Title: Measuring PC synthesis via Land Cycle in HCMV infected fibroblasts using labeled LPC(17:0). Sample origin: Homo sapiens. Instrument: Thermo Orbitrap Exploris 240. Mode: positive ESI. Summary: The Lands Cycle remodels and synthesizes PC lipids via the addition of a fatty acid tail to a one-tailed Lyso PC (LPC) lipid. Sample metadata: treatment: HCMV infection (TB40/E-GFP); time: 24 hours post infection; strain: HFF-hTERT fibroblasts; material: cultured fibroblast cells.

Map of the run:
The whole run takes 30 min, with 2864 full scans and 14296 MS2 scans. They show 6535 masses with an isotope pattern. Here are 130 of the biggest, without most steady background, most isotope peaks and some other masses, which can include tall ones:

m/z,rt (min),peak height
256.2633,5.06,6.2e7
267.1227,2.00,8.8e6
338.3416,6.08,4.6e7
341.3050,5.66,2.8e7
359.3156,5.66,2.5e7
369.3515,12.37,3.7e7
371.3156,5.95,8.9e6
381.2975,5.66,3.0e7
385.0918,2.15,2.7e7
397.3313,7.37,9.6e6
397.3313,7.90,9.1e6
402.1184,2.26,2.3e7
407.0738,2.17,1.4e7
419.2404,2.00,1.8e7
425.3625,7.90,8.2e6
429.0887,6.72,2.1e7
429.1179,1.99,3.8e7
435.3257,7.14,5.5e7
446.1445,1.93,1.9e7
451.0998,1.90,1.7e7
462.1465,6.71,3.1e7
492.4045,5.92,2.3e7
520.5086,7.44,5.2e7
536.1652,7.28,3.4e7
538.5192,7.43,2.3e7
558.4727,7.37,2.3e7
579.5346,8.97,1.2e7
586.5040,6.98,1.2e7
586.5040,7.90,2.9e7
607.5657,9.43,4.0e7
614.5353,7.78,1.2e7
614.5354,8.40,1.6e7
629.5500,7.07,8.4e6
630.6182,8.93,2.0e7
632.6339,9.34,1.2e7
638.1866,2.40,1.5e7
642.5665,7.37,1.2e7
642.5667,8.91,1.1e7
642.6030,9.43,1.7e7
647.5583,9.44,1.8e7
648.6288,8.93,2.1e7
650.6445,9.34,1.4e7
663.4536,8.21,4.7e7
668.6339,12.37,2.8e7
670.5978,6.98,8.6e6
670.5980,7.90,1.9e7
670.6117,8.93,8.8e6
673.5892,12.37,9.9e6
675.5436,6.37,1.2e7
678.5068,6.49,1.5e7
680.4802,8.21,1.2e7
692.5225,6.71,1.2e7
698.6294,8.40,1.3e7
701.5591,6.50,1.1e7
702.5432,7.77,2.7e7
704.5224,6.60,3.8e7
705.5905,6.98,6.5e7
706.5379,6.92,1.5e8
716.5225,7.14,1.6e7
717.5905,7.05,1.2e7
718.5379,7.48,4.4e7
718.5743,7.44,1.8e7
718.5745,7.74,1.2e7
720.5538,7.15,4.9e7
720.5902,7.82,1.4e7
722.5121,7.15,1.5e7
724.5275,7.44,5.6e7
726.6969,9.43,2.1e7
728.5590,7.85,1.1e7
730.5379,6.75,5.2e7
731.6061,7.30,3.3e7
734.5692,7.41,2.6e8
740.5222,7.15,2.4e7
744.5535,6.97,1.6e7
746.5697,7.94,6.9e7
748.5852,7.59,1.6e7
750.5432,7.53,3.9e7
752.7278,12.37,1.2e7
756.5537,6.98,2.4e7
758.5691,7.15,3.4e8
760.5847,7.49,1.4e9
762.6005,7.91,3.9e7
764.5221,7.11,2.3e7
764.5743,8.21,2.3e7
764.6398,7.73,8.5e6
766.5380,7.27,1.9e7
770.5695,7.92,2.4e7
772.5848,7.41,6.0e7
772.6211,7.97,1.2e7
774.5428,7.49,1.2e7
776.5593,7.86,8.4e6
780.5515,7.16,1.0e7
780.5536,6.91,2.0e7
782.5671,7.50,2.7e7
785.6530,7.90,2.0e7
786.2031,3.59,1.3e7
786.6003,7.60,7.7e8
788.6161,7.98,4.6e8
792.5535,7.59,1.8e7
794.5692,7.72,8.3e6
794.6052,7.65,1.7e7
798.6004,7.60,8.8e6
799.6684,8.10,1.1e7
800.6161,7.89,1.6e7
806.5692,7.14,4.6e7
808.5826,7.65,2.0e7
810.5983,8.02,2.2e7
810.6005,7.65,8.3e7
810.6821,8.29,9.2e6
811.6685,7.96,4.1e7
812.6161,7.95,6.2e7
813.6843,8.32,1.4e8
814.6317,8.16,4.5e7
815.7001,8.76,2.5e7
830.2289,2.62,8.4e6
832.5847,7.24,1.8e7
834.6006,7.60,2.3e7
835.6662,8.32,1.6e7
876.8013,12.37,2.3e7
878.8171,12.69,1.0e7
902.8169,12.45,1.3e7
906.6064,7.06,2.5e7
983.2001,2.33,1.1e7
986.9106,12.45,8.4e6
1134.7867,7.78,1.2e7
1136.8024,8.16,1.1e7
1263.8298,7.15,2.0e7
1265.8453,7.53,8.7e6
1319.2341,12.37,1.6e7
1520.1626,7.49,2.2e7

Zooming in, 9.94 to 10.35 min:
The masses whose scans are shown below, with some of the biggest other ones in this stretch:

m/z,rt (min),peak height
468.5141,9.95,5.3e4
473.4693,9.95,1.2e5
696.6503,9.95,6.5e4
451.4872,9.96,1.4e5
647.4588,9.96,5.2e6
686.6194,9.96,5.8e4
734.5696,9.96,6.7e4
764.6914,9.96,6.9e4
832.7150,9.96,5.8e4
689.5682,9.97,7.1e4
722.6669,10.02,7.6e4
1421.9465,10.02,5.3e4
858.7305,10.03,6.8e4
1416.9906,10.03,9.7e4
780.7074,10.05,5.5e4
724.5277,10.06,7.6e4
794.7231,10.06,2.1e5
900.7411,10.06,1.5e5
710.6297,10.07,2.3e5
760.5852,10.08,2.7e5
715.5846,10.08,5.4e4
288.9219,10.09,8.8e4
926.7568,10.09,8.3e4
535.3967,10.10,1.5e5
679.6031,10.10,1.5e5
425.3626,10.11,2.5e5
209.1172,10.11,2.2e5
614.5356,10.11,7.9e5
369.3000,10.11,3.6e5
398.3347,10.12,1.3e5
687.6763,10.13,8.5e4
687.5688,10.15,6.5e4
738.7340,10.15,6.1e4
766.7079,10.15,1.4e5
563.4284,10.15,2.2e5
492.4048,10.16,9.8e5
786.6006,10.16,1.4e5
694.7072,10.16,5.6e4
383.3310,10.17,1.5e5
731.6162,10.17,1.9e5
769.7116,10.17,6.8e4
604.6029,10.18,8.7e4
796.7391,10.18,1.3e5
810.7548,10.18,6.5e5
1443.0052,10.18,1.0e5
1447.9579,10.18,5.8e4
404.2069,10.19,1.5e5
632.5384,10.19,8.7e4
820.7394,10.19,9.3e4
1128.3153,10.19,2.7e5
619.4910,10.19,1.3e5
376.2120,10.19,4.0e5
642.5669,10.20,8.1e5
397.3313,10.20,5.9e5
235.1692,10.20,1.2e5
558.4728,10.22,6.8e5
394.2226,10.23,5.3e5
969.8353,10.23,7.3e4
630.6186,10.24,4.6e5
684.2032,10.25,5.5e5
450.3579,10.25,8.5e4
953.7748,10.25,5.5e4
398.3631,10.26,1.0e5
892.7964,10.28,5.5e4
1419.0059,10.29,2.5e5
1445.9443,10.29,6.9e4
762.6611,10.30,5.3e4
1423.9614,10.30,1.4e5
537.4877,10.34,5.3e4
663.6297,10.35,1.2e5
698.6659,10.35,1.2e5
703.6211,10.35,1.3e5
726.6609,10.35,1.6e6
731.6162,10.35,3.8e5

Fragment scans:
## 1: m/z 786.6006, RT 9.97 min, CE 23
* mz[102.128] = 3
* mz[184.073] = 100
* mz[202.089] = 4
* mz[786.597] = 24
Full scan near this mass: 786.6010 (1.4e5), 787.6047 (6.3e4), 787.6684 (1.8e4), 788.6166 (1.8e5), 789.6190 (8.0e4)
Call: phosphatidylcholine; PC 36:2; C44H84NO8P; [M+H]+. Only the total of carbons and double bonds is known.

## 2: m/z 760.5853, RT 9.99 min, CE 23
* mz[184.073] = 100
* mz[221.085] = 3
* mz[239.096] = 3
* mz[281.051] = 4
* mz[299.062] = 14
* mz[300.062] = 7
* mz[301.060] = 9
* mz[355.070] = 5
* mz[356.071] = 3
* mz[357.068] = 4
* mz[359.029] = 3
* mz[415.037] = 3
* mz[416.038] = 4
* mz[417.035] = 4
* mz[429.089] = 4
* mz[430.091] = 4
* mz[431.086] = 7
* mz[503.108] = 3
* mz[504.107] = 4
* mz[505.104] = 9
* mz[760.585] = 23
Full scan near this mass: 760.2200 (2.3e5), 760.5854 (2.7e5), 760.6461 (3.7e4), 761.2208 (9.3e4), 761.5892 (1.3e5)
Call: Ion C42H83NO8P+, likely [M+H]+ of C42H82NO8P; structure open. Confidence 0.94. Class: Glycerophospholipids.

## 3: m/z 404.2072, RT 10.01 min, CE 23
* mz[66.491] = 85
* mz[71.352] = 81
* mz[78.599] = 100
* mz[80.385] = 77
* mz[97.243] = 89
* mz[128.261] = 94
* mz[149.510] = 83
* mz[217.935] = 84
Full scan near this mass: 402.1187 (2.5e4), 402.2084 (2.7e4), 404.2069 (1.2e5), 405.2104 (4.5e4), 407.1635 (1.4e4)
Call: Best ion formula, uncertain: C22H30NO6+. This scan alone may not settle the call. Much of the strong signal is not assigned to this ion.

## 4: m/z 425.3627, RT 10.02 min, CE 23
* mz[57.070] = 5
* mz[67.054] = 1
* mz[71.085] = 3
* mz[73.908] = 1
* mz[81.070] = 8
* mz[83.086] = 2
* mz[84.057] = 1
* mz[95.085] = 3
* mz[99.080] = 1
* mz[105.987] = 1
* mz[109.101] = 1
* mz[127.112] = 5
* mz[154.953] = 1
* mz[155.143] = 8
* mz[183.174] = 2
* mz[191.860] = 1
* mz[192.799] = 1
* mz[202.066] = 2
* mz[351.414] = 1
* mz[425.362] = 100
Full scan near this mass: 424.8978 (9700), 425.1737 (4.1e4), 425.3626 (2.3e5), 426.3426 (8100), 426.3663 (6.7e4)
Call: The ion is C26H49O4+. May be an in-source fragment. Confidence 1.00.

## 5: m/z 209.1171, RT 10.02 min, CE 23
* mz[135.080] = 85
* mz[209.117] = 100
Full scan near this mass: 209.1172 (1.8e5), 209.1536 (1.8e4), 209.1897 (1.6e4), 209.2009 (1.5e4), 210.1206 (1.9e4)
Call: The ion is C12H17O3+. Confidence 0.98.

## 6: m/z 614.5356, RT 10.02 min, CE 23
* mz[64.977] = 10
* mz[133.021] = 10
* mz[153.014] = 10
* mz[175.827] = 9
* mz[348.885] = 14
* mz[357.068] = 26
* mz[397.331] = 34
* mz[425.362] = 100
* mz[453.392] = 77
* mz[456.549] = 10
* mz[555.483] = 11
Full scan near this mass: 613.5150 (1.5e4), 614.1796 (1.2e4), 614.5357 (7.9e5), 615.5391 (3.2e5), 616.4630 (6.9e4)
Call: Ion C36H72NO6+, likely [M+NH4]+ of C36H68O6; structure open. Confidence 0.96. Class: Glycerolipids.

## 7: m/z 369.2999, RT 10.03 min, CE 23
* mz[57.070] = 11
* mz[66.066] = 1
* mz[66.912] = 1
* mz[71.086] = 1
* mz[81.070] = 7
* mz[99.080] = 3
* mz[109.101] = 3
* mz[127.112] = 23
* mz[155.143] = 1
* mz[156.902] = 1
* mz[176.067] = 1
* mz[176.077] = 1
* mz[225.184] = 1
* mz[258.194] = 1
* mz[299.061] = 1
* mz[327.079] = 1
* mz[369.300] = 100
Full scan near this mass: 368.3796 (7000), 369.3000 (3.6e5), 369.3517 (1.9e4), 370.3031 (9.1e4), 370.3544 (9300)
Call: The ion is C22H41O4+. Confidence 1.00. Class: Fatty Acyls. May be an in-source fragment.

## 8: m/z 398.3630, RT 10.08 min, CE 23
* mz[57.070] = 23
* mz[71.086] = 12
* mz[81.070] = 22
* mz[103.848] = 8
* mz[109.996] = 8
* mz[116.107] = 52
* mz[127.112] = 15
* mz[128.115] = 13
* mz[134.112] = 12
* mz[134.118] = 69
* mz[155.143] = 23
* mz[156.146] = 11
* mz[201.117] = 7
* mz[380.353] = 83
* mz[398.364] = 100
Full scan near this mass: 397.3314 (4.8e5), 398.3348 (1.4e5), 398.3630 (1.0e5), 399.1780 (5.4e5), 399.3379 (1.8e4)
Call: A weak lead: FA 18:1 amide of diisopropanolamine, C24H47NO3, [M+H]+. Confidence 0.58. The spectrum may be mixed.

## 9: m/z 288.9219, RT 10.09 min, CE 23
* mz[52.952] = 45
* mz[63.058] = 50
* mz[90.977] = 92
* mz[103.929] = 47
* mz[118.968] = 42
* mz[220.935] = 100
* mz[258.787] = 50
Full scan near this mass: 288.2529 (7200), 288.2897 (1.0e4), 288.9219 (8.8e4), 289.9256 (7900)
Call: Likely inorganic or metal-containing ion. Confidence 0.65.

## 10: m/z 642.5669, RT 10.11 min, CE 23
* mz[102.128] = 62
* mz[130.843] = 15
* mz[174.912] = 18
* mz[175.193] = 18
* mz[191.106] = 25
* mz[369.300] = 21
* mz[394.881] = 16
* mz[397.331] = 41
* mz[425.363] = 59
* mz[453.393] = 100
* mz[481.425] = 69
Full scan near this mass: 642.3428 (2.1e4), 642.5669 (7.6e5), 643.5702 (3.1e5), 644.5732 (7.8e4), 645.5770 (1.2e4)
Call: The ion is C38H76NO6+. Confidence 1.00. Class: Glycerolipids.

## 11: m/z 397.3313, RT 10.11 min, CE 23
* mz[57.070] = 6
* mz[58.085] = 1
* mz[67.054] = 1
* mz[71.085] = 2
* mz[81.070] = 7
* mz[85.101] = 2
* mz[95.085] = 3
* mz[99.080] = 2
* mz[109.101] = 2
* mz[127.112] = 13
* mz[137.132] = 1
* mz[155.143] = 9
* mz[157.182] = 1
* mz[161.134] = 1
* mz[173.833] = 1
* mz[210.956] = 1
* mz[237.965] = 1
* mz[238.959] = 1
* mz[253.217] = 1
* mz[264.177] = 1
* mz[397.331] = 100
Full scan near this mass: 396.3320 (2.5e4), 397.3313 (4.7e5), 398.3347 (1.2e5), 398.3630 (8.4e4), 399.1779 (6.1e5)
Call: The ion is C24H45O4+. Confidence 0.99. Class: Fatty Acyls.

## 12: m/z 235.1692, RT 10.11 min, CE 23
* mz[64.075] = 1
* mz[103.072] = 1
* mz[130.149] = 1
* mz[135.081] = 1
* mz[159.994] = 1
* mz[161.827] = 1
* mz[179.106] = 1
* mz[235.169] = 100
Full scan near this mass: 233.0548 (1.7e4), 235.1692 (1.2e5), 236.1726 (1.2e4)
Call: Ion C15H23O2+, likely [M+H]+ of C15H22O2; structure open.

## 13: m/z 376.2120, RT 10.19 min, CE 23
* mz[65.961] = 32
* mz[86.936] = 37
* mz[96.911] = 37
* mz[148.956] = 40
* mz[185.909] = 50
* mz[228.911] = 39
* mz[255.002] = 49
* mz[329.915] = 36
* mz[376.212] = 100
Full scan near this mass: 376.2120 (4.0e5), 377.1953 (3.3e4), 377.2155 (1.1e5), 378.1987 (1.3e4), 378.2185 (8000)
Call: Best ion formula, uncertain: C21H30NO5+. This scan alone may not settle the call. Much of the strong signal is not assigned to this ion.

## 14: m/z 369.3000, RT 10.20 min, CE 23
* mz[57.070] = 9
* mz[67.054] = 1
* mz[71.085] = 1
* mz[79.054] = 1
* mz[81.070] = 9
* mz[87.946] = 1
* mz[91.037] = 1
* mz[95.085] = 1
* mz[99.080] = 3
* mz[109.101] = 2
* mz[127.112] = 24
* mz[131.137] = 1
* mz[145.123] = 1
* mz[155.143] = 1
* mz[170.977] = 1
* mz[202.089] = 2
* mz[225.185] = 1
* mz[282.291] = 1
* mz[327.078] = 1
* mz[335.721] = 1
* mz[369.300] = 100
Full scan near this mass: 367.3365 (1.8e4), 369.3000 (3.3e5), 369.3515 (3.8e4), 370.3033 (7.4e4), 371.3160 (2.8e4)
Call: Best ion formula, uncertain: C22H41O4+.

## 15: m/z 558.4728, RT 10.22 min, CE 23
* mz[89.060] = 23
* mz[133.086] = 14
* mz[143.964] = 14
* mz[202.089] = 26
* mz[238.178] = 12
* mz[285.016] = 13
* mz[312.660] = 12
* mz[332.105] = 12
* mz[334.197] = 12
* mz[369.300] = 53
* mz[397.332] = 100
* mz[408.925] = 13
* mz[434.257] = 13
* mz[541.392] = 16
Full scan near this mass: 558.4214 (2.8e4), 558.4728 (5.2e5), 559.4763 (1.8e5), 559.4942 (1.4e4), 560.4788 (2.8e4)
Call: Ion C32H64NO6+, likely [M+NH4]+ of C32H60O6; structure open. This scan alone may not settle the call. Confidence 0.92.

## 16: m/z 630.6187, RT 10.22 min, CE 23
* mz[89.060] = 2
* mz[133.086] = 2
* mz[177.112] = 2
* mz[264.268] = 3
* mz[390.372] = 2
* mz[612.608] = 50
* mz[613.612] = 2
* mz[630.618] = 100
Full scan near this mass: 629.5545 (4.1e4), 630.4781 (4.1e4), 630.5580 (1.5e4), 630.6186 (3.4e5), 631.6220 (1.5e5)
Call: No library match. Candidate ion formulas, none certain: C42H80NO2+ 0.97. Precursor loses H2O to 612.608.

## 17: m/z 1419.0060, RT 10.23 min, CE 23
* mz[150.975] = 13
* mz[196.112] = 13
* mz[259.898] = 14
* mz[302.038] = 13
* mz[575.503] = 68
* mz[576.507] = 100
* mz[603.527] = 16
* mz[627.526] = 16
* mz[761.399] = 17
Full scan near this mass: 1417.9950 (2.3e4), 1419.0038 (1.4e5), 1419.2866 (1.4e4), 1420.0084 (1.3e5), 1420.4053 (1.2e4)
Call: Best ion formula, uncertain: C77H146NO17P2+. Much of the strong signal is not assigned to this ion.

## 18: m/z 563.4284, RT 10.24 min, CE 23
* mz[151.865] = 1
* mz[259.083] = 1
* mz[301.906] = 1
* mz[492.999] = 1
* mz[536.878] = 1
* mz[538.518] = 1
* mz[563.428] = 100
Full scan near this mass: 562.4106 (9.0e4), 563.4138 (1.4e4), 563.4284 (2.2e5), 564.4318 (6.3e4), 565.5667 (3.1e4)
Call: Best ion formula, uncertain: C32H60NaO6+. Another ion of the same compound would help confirm this.

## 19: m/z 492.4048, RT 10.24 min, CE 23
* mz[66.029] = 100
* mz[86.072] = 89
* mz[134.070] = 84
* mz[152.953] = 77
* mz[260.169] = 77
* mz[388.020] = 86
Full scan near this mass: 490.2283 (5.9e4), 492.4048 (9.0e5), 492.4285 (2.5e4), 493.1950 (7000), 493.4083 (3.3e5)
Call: Best ion formula, uncertain: C30H54NO4+. This scan alone may not settle the call. Much of the strong signal is not assigned to this ion.

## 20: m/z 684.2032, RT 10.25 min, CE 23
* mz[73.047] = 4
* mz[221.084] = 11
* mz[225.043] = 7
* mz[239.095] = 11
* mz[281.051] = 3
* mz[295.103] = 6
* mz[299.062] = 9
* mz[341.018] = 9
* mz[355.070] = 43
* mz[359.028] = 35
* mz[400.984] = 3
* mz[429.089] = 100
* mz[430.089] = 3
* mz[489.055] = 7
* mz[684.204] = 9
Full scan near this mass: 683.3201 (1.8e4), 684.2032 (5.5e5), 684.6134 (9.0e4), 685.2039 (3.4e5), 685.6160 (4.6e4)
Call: Likely siloxane background ion. Confidence 0.95.

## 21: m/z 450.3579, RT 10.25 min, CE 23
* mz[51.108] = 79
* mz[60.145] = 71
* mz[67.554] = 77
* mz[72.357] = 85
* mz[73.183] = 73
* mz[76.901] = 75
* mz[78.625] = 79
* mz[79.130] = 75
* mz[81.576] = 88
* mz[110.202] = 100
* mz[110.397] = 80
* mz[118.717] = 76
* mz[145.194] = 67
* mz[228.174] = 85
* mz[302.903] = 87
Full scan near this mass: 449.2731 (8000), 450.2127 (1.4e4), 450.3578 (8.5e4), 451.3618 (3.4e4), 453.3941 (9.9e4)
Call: Best ion formula, uncertain: C27H48NO4+. Much of the strong signal is not assigned to this ion.

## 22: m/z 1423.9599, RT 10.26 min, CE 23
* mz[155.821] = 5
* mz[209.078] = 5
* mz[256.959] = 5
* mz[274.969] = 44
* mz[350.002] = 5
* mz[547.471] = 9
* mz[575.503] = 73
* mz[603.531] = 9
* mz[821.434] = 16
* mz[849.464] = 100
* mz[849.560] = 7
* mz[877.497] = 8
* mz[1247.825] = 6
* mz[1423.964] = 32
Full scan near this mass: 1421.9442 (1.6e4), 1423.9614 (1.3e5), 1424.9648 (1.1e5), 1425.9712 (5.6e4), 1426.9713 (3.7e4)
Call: Comes out with scan 17, and the two masses fit one molecule, C77H142O17P2, as [M+NH4]+ there and [M+Na]+ here. So this ion is probably C77H142NaO17P2+.

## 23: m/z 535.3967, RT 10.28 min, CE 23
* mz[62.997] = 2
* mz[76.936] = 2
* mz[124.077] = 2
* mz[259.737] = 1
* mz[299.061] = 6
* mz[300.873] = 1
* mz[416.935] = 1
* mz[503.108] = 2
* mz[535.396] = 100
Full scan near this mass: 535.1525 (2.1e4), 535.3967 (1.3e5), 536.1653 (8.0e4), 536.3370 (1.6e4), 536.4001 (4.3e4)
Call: Best ion formula, uncertain: C30H56NaO6+. Another ion of the same compound would help confirm this.

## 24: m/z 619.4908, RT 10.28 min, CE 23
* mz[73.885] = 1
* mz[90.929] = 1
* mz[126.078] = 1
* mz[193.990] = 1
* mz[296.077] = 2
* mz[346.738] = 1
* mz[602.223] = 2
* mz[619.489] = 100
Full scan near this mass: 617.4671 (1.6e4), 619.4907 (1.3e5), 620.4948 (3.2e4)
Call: Best ion formula, uncertain: C36H68NaO6+. Another ion of the same compound would help confirm this.

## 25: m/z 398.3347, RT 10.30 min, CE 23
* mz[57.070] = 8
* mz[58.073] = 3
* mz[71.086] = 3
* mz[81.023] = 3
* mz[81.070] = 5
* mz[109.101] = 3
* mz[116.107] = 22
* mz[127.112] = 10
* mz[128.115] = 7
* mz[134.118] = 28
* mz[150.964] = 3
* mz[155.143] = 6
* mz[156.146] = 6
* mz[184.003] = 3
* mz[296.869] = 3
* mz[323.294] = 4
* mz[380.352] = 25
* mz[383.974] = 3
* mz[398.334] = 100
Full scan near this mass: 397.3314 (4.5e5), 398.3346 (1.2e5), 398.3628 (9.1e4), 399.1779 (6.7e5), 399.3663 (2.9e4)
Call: The ion is C24H45O4+. What was isolated is the M+1 isotope of that ion.

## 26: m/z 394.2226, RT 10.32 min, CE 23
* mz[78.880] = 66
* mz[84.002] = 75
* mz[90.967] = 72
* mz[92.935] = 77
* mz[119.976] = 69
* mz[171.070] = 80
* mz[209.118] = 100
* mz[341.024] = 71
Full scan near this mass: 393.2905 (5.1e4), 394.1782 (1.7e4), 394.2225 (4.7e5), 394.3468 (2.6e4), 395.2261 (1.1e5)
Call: Best ion formula, uncertain: C21H32NO6+. Another ion of the same compound would help confirm this.

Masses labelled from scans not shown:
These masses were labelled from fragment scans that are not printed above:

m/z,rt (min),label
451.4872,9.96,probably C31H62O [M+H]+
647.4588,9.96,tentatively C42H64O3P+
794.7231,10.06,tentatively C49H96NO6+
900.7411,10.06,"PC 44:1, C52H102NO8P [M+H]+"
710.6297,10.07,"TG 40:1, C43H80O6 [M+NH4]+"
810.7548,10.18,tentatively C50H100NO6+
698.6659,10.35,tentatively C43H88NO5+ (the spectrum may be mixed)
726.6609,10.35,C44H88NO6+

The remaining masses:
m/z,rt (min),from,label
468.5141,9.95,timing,probably [M+NH4]+ of the molecule that gives 451.4872 (C31H62O)
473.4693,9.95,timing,probably [M+Na]+ of the molecule that gives 451.4872 (C31H62O)
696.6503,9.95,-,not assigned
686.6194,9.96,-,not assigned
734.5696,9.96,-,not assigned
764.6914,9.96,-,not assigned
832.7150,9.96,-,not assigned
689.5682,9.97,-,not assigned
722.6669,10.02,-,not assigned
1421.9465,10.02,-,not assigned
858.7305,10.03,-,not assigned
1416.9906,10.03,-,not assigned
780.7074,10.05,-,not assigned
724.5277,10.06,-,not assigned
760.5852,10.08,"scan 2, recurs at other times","probably C42H82NO8P [M+H]+ (perhaps background, or a peak's tail)"
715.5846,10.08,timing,probably [M+Na]+ of the molecule that gives 710.6297 (TG 40:1)
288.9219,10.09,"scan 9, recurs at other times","probably an inorganic or metal-containing ion (perhaps background, or a peak's tail)"
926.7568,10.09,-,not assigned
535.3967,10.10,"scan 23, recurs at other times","tentatively C30H56NaO6+ (perhaps background, or a peak's tail)"
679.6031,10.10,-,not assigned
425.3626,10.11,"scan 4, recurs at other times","C26H49O4+ (perhaps background, or a peak's tail)"
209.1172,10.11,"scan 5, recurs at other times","C12H17O3+ (perhaps background, or a peak's tail)"
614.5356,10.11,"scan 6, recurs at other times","probably C36H68O6 [M+NH4]+ (perhaps background, or a peak's tail)"
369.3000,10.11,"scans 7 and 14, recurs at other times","C22H41O4+ (perhaps background, or a peak's tail)"
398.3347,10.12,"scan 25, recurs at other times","perhaps an isotope peak of C24H45O4+ (perhaps background, or a peak's tail)"
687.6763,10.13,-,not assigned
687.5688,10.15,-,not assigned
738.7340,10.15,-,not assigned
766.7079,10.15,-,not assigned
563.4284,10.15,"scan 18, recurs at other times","tentatively C32H60NaO6+ (perhaps background, or a peak's tail)"
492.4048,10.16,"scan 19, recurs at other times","tentatively C30H54NO4+ (the spectrum may be mixed) (perhaps background, or a peak's tail)"
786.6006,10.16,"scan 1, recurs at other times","PC 36:2, C44H84NO8P [M+H]+ (perhaps background, or a peak's tail)"
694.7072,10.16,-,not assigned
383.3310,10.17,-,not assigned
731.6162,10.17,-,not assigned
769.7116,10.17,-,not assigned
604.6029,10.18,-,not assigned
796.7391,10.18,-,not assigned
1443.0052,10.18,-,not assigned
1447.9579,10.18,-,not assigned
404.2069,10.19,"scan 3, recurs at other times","tentatively C22H30NO6+ (the spectrum may be mixed) (perhaps background, or a peak's tail)"
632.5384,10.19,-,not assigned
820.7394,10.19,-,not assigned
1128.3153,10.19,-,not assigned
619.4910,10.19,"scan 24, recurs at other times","tentatively C36H68NaO6+ (perhaps background, or a peak's tail)"
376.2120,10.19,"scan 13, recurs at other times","tentatively C21H30NO5+ (the spectrum may be mixed) (perhaps background, or a peak's tail)"
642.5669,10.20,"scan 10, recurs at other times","C38H76NO6+ (perhaps background, or a peak's tail)"
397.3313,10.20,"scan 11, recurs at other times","C24H45O4+ (perhaps background, or a peak's tail)"
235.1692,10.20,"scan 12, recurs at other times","probably C15H22O2 [M+H]+ (perhaps background, or a peak's tail)"
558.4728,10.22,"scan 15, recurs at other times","probably C32H60O6 [M+NH4]+ (perhaps background, or a peak's tail)"
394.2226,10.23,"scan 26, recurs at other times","tentatively C21H32NO6+ (perhaps background, or a peak's tail)"
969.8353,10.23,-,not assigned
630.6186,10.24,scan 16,not assigned
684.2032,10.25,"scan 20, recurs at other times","probably a siloxane background ion (perhaps background, or a peak's tail)"
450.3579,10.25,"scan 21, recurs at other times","tentatively C27H48NO4+ (the spectrum may be mixed) (perhaps background, or a peak's tail)"
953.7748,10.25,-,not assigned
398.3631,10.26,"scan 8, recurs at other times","tentatively FA 18:1 amide of diisopropanolamine, C24H47NO3 [M+H]+ (the spectrum may be mixed), usually a lab contaminant (perhaps background, or a peak's tail)"
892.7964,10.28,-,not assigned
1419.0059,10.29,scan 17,"tentatively C77H146NO17P2+ (the spectrum may be mixed), which with 1423.9614 and 1445.9443 fits [M+NH4]+ of C77H142O17P2"
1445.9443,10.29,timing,probably [M+2Na-H]+ of the molecule that gives 1419.0059 (tentatively C77H142O17P2)
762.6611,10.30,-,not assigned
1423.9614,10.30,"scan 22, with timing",probably [M+Na]+ of the molecule that gives 1419.0059 (tentatively C77H142O17P2)
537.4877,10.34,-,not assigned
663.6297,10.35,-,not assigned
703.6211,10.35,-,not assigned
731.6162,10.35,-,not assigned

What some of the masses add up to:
- At 9.96 min, 3 masses probably come from one molecule, C31H62O: 451.4872 [M+H]+, 473.4693 [M+Na]+ and 468.5141 [M+NH4]+.
- At 10.07 min, 2 masses probably come from one molecule, TG 40:1 (C43H80O6): 710.6297 [M+NH4]+ and 715.5846 [M+Na]+.
- At 10.29 min, 3 masses probably come from one molecule, C77H142O17P2: 1419.0059 [M+NH4]+, 1423.9614 [M+Na]+ and 1445.9443 [M+2Na-H]+.